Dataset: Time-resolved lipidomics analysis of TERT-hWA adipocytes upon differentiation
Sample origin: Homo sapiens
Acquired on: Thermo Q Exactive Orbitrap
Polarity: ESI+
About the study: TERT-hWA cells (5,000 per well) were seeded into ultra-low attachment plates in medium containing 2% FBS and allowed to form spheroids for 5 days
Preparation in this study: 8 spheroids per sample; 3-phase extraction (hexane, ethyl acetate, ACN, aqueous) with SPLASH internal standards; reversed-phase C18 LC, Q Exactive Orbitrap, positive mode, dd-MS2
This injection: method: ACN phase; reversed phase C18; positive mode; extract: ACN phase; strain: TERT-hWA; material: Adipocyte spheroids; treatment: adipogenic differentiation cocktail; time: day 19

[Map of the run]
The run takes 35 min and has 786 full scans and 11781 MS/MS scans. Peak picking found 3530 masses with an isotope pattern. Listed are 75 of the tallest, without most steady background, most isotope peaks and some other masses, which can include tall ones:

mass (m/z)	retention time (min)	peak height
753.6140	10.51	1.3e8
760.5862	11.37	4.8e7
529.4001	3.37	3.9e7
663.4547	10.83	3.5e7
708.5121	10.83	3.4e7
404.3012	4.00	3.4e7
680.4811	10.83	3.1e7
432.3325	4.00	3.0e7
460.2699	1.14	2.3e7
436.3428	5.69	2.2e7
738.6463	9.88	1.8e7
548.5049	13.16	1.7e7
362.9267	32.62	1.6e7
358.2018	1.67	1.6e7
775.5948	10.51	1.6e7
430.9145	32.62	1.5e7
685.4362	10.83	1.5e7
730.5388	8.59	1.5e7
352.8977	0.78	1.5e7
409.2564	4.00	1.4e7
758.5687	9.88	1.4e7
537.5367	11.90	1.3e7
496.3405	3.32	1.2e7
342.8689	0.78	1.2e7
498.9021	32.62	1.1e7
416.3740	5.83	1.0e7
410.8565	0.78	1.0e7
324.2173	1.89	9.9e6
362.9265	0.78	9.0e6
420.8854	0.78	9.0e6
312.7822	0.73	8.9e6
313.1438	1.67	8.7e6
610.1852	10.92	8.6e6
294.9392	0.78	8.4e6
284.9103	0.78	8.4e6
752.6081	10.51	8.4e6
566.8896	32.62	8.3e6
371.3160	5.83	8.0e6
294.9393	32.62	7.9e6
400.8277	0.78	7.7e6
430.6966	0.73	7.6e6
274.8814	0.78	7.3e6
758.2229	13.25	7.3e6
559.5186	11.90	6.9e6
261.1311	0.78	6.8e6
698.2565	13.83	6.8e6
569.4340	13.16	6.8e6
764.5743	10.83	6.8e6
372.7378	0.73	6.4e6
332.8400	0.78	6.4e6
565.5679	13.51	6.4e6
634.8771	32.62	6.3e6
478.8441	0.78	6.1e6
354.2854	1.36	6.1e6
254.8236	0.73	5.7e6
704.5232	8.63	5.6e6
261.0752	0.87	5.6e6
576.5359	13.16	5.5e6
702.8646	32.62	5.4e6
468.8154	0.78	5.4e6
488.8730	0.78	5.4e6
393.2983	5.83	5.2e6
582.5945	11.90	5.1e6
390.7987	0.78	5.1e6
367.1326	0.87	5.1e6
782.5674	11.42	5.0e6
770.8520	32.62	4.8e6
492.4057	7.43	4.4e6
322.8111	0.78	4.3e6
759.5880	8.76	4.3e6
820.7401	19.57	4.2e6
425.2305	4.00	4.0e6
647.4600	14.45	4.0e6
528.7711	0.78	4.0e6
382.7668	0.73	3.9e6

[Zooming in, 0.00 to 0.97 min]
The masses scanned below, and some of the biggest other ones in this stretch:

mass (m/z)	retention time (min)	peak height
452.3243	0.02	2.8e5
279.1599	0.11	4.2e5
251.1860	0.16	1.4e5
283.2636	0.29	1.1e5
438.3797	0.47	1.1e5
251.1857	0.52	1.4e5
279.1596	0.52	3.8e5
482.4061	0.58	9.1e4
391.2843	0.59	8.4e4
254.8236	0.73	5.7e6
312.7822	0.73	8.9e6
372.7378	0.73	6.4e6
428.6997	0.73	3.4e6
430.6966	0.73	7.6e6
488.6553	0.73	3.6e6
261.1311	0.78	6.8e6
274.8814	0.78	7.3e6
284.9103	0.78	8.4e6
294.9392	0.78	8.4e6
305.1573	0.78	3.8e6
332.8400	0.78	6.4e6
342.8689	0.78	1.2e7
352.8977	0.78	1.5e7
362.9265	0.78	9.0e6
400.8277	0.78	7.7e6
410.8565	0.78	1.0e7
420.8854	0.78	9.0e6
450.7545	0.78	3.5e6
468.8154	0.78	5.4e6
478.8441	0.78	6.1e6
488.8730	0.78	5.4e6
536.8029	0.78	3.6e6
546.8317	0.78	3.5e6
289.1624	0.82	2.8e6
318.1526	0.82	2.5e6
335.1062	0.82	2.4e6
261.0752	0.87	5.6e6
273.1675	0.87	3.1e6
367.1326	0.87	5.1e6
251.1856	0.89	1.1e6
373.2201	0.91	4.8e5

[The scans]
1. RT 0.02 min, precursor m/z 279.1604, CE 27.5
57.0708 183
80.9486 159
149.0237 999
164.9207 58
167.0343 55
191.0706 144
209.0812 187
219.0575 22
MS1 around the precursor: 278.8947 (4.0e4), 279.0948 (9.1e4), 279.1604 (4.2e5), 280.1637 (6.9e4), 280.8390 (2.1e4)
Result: Ion C16H23O4+, likely [M+H]+ of C16H22O4; structure open. (p = 0.95). Likely class: Benzene and substituted derivatives.
Peak assignments:
  57.0708: C4H9+
  149.0237: C8H5O3+
  167.0343: C8H7O4+
  191.0706: C11H11O3+
  209.0812: C11H13O4+
Possible structures for C16H22O4 [M+H]+ (probability):
  2-O-pentan-2-yl 1-O-propyl benzene-1,2-dicarboxylate, CCCOC(=O)c1ccccc1C(=O)OC(C)CCC: 0.06
  Dibutyl phthalate, CCCCOC(=O)c1ccccc1C(=O)OCCCC: 0.04
  Diisobutyl phthalate, CC(C)COC(=O)c1ccccc1C(=O)OCC(C)C: 0.03
  something else: 0.87

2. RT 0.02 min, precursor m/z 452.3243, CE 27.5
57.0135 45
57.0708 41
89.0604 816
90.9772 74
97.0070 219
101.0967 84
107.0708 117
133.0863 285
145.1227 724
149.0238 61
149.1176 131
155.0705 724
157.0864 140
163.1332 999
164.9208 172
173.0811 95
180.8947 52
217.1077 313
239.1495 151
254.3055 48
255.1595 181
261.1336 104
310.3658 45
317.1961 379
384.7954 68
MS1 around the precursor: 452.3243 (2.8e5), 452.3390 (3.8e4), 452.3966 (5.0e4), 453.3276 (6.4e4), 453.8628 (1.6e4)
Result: Bis[2-(2-butoxyethoxy)ethyl] hexandioate, CCCCOCCOCCOC(=O)CCCCC(=O)OCCOCCOCCCC or a close isomer (C22H42O8, [M+NH4]+). (p = 0.90).
Peak assignments:
  57.0708: C4H9+
  89.0604: C4H9O2+
  101.0967: C6H13O+
  107.0708: C4H11O3+
  133.0863: C6H13O3+
  145.1227: C8H17O2+
  149.0238: C8H5O3+
  149.1176: C7H17O3+
  155.0705: C8H11O3+
  157.0864: C8H13O3+
  163.1332: C8H19O3+
  173.0811: C8H13O4+
  217.1077: C10H17O5+
  239.1495: C10H23O6+
Possible structures for C22H42O8 [M+NH4]+ (probability):
  Bis[2-(2-butoxyethoxy)ethyl] hexandioate, CCCCOCCOCCOC(=O)CCCCC(=O)OCCOCCOCCCC: 0.39
  something else: 0.61

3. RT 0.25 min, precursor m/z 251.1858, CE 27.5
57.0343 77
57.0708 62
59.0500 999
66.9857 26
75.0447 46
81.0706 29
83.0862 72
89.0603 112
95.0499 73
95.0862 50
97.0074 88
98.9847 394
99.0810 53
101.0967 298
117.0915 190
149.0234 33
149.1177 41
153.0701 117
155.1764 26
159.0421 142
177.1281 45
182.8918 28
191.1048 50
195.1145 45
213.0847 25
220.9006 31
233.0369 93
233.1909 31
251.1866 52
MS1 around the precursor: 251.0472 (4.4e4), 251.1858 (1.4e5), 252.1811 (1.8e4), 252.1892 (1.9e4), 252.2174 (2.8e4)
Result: Ion C12H27O5+, likely [M+H]+ of C12H26O5; structure open. (p = 0.97). Likely class: Organooxygen compounds.
Peak assignments:
  57.0343: C3H5O+
  57.0708: C4H9+
  59.0500: C3H7O+
  75.0447: C3H7O2+
  83.0862: C6H11+
  89.0603: C4H9O2+
  95.0499: C6H7O+
  95.0862: C7H11+
  99.0810: C6H11O+
  101.0967: C6H13O+
  117.0915: C6H13O2+
  149.1177: C7H17O3+
  251.1866: C12H27O5+ precursor
Possible structures for C12H26O5 [M+H]+ (probability):
  Tetrapropylene glycol, CC(O)COC(C)COC(C)COC(C)CO: 0.31
  1-[2-[2-(2-hydroxypropoxy)propoxy]propoxy]propan-2-ol, CC(O)COCC(C)OCC(C)OCC(C)O: 0.06
  3-[3-[3-(3-hydroxypropoxy)propoxy]propoxy]propan-1-ol, OCCCOCCCOCCCOCCCO: 0.05
  CC(O)COC(C)COCC(C)OCC(C)O: 0.03
  something else: 0.55

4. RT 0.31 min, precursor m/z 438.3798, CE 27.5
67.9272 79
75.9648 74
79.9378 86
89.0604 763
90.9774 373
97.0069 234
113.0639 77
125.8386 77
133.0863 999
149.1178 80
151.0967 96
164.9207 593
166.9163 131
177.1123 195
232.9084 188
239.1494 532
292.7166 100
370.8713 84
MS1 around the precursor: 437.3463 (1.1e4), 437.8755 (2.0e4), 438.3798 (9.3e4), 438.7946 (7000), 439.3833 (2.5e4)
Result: Ion C23H52NO6+, likely [M+NH4]+ of C23H48O6; structure open. (p = 0.93). Likely class: Organooxygen compounds.
Peak assignments:
  149.1178: C7H17O3+
  151.0967: C6H15O4+
  239.1494: C10H23O6+
Possible structures for C23H48O6 [M+NH4]+ (probability):
  2-[2-[2-[2-(2-tridecoxyethoxy)ethoxy]ethoxy]ethoxy]ethanol, CCCCCCCCCCCCCOCCOCCOCCOCCOCCO: 0.31
  CCCCCCCCCCCC(C)OCCOCCOCCOCCOCCO (in silico): 0.05
  something else: 0.64

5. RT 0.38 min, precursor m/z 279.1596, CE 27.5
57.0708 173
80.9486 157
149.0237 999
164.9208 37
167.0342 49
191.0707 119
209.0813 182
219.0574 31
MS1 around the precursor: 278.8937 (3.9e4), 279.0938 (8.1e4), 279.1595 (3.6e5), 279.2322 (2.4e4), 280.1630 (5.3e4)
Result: Ion C16H23O4+, likely [M+H]+ of C16H22O4; structure open. (p = 0.95). Likely class: Benzene and substituted derivatives.
Peak assignments:
  57.0708: C4H9+
  149.0237: C8H5O3+
  167.0342: C8H7O4+
  191.0707: C11H11O3+
  209.0813: C11H13O4+
Possible structures for C16H22O4 [M+H]+ (probability):
  2-O-pentan-2-yl 1-O-propyl benzene-1,2-dicarboxylate, CCCOC(=O)c1ccccc1C(=O)OC(C)CCC: 0.06
  Dibutyl phthalate, CCCCOC(=O)c1ccccc1C(=O)OCCCC: 0.04
  Diisobutyl phthalate, CC(C)COC(=O)c1ccccc1C(=O)OCC(C)C: 0.03
  something else: 0.87

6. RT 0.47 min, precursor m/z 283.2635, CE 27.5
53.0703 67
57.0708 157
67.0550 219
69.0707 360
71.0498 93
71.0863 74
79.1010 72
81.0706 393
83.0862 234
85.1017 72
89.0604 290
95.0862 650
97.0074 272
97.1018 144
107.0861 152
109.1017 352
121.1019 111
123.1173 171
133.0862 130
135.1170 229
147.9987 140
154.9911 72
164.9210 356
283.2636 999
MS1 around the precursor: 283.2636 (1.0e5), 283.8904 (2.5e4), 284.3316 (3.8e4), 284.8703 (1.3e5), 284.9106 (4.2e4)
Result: Ion C18H35O2+, likely [M+H]+ of C18H34O2; structure open. (p = 0.91).
Peak assignments:
  57.0708: C4H9+
  67.0550: C5H7+
  69.0707: C5H9+
  71.0498: C4H7O+
  71.0863: C5H11+
  81.0706: C6H9+
  83.0862: C6H11+
  85.1017: C6H13+
  95.0862: C7H11+
  97.1018: C7H13+
  107.0861: C8H11+
  109.1017: C8H13+
  121.1019: C9H13+
  123.1173: C9H15+
  135.1170: C10H15+
  283.2636: C18H35O2+ precursor

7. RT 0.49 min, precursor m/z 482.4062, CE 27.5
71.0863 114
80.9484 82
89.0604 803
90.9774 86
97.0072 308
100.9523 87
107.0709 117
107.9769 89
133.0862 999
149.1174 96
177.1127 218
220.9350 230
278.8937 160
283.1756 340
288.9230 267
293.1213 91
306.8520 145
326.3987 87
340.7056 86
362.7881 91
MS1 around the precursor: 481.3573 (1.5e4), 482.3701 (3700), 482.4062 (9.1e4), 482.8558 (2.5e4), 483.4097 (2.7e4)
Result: Ion C25H56NO7+, likely [M+NH4]+ of C25H52O7; structure open. (p = 0.94). Likely class: Organooxygen compounds.
Peak assignments:
  71.0863: C5H11+
  107.0709: C4H11O3+
  149.1174: C7H17O3+
  283.1756: C12H27O7+
Possible structures for C25H52O7 [M+NH4]+ (probability):
  CCCCCCCCCCCCCOCCOCCOCCOCCOCCOCCO: 0.29
  CC(C)CCCCCCCCCCOCCOCCOCCOCCOCCOCCO: 0.04
  CCCCCCCCCCCC(C)OCCOCCOCCOCCOCCOCCO (in silico): 0.04
  something else: 0.63

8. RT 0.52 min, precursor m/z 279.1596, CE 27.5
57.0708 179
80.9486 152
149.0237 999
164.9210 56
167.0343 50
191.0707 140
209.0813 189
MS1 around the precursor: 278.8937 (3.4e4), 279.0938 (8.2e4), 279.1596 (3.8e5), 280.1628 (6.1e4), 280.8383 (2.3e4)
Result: Ion C16H23O4+, likely [M+H]+ of C16H22O4; structure open. (p = 0.95). Likely class: Benzene and substituted derivatives.
Peak assignments:
  57.0708: C4H9+
  149.0237: C8H5O3+
  167.0343: C8H7O4+
  191.0707: C11H11O3+
  209.0813: C11H13O4+
Possible structures for C16H22O4 [M+H]+ (probability):
  2-O-pentan-2-yl 1-O-propyl benzene-1,2-dicarboxylate, CCCOC(=O)c1ccccc1C(=O)OC(C)CCC: 0.06
  Dibutyl phthalate, CCCCOC(=O)c1ccccc1C(=O)OCCCC: 0.04
  Diisobutyl phthalate, CC(C)COC(=O)c1ccccc1C(=O)OCC(C)C: 0.03
  something else: 0.87

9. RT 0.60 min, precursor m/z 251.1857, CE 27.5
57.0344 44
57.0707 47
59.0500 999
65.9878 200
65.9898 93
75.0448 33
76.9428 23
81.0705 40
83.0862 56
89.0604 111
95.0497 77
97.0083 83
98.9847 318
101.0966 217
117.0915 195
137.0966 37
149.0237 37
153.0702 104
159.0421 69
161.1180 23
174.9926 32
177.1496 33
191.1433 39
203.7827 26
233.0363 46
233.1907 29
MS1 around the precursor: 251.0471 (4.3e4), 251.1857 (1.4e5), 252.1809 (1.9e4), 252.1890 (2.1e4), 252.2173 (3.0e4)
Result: Ion C12H27O5+, likely [M+H]+ of C12H26O5; structure open. (p = 0.96). Likely class: Organooxygen compounds.
Peak assignments:
  57.0344: C3H5O+
  57.0707: C4H9+
  59.0500: C3H7O+
  81.0705: C6H9+
  83.0862: C6H11+
  89.0604: C4H9O2+
  95.0497: C6H7O+
  101.0966: C6H13O+
  117.0915: C6H13O2+
Possible structures for C12H26O5 [M+H]+ (probability):
  Tetrapropylene glycol, CC(O)COC(C)COC(C)COC(C)CO: 0.31
  1-[2-[2-(2-hydroxypropoxy)propoxy]propoxy]propan-2-ol, CC(O)COCC(C)OCC(C)OCC(C)O: 0.06
  3-[3-[3-(3-hydroxypropoxy)propoxy]propoxy]propan-1-ol, OCCCOCCCOCCCOCCCO: 0.05
  CC(O)COC(C)COCC(C)OCC(C)O: 0.03
  something else: 0.55

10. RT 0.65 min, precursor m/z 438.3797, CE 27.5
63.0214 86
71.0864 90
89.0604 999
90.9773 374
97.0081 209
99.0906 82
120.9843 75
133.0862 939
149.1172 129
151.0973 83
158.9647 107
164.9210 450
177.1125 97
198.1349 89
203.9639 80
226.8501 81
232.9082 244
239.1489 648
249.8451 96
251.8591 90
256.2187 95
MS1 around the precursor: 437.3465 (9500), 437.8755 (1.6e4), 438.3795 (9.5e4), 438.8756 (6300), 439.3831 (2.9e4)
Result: Ion C23H52NO6+, likely [M+NH4]+ of C23H48O6; structure open. (p = 0.93). Likely class: Organooxygen compounds.
Peak assignments:
  71.0864: C5H11+
  149.1172: C7H17O3+
  151.0973: C6H15O4+
  239.1489: C10H23O6+
Possible structures for C23H48O6 [M+NH4]+ (probability):
  2-[2-[2-[2-(2-tridecoxyethoxy)ethoxy]ethoxy]ethoxy]ethanol, CCCCCCCCCCCCCOCCOCCOCCOCCOCCO: 0.31
  CCCCCCCCCCCC(C)OCCOCCOCCOCCOCCO (in silico): 0.05
  something else: 0.64

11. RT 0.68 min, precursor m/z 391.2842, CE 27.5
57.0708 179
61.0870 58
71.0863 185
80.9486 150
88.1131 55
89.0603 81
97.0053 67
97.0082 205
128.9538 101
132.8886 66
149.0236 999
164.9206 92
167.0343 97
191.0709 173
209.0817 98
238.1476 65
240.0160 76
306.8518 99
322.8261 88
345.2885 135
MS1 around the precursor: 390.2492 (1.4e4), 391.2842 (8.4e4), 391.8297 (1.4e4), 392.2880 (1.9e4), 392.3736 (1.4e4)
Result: Tentative composition C24H39O4+. (p = 0.59). Likely class: Benzene and substituted derivatives.
Peak assignments:
  57.0708: C4H9+
  71.0863: C5H11+
  149.0236: C8H5O3+
  167.0343: C8H7O4+
  191.0709: C11H11O3+
  209.0817: C11H13O4+

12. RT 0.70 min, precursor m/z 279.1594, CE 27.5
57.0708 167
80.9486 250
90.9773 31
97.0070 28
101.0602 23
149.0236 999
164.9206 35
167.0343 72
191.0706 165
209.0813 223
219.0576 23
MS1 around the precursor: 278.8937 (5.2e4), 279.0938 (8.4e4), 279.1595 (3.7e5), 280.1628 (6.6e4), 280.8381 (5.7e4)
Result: Ion C16H23O4+, likely [M+H]+ of C16H22O4; structure open. (p = 0.94). Likely class: Benzene and substituted derivatives.
Peak assignments:
  57.0708: C4H9+
  149.0236: C8H5O3+
  167.0343: C8H7O4+
  191.0706: C11H11O3+
  209.0813: C11H13O4+
Possible structures for C16H22O4 [M+H]+ (probability):
  2-O-pentan-2-yl 1-O-propyl benzene-1,2-dicarboxylate, CCCOC(=O)c1ccccc1C(=O)OC(C)CCC: 0.05
  Dibutyl phthalate, CCCCOC(=O)c1ccccc1C(=O)OCCCC: 0.04
  Diisobutyl phthalate, CC(C)COC(=O)c1ccccc1C(=O)OCC(C)C: 0.03
  something else: 0.88

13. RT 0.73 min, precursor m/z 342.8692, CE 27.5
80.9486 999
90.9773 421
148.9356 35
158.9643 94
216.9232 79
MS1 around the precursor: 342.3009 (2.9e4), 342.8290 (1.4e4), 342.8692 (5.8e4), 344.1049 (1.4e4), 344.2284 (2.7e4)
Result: Reads as inorganic or metal-containing ion. (p = 0.80) The spectrum may be mixed.

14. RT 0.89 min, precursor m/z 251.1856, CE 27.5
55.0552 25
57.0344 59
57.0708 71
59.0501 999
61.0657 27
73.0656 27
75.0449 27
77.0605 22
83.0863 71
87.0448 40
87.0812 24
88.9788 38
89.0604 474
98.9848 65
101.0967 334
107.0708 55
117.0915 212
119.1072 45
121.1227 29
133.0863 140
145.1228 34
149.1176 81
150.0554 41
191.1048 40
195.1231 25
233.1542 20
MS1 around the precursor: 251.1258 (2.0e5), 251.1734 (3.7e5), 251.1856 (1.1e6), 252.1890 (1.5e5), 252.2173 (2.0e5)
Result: Ion C12H27O5+, likely [M+H]+ of C12H26O5; structure open. (p = 0.95).
Peak assignments:
  57.0344: C3H5O+
  57.0708: C4H9+
  59.0501: C3H7O+
  83.0863: C6H11+
  87.0448: C4H7O2+
  89.0604: C4H9O2+
  101.0967: C6H13O+
  107.0708: C4H11O3+
  117.0915: C6H13O2+
  119.1072: C6H15O2+
  133.0863: C6H13O3+
  149.1176: C7H17O3+

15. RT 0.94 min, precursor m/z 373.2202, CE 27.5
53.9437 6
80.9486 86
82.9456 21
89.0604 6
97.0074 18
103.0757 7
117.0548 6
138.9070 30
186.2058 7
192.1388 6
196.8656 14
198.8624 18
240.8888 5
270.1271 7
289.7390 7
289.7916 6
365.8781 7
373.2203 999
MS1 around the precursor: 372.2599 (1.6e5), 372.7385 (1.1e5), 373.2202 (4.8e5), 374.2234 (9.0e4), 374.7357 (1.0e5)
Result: Small ions: 117.0548 C5H9O3+, 103.0757 C5H11O2+, 89.0604 C4H9O2+.

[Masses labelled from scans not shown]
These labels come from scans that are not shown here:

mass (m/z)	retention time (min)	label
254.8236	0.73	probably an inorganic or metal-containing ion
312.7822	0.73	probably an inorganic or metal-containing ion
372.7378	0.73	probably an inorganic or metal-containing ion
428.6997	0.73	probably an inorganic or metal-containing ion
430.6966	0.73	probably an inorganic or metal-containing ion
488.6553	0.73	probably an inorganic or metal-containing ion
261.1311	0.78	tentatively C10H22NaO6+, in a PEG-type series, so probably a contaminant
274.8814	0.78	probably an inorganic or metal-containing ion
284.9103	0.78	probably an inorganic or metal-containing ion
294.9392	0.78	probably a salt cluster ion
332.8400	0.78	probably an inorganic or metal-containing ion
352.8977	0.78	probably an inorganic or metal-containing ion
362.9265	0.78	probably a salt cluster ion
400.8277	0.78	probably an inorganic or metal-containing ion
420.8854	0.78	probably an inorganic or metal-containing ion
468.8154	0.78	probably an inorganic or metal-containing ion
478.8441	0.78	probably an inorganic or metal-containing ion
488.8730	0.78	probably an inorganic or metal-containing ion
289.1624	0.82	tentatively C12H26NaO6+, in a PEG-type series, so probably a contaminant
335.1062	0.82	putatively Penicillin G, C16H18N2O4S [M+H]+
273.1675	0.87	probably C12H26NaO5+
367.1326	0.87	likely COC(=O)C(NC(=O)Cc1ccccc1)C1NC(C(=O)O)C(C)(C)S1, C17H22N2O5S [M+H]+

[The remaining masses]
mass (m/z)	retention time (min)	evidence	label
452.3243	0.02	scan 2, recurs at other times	Bis[2-(2-butoxyethoxy)ethyl] hexandioate or an isomer, C22H42O8 [M+NH4]+, usually a lab contaminant (perhaps background, or a peak's tail)
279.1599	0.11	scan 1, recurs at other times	probably C16H22O4 [M+H]+ (perhaps background, or a peak's tail)
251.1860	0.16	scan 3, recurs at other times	probably C12H26O5 [M+H]+ (perhaps background, or a peak's tail)
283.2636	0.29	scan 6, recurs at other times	probably C18H34O2 [M+H]+ (perhaps background, or a peak's tail)
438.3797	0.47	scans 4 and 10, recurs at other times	probably C23H48O6 [M+NH4]+ (perhaps background, or a peak's tail)
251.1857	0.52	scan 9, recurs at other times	probably C12H26O5 [M+H]+ (perhaps background, or a peak's tail)
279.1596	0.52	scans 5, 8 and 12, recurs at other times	probably C16H22O4 [M+H]+ (perhaps background, or a peak's tail)
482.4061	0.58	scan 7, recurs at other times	probably C25H52O7 [M+NH4]+ (perhaps background, or a peak's tail)
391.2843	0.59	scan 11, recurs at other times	tentatively C24H39O4+ (perhaps background, or a peak's tail)
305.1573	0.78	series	probably a PEG-type polymer or detergent, in a series with steps of C2H4O
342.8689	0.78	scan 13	probably an inorganic or metal-containing ion
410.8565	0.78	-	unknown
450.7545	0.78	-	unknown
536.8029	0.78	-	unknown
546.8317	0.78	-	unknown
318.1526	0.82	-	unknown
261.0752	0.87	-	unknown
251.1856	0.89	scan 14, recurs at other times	probably C12H26O5 [M+H]+ (perhaps background, or a peak's tail)
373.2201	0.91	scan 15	unknown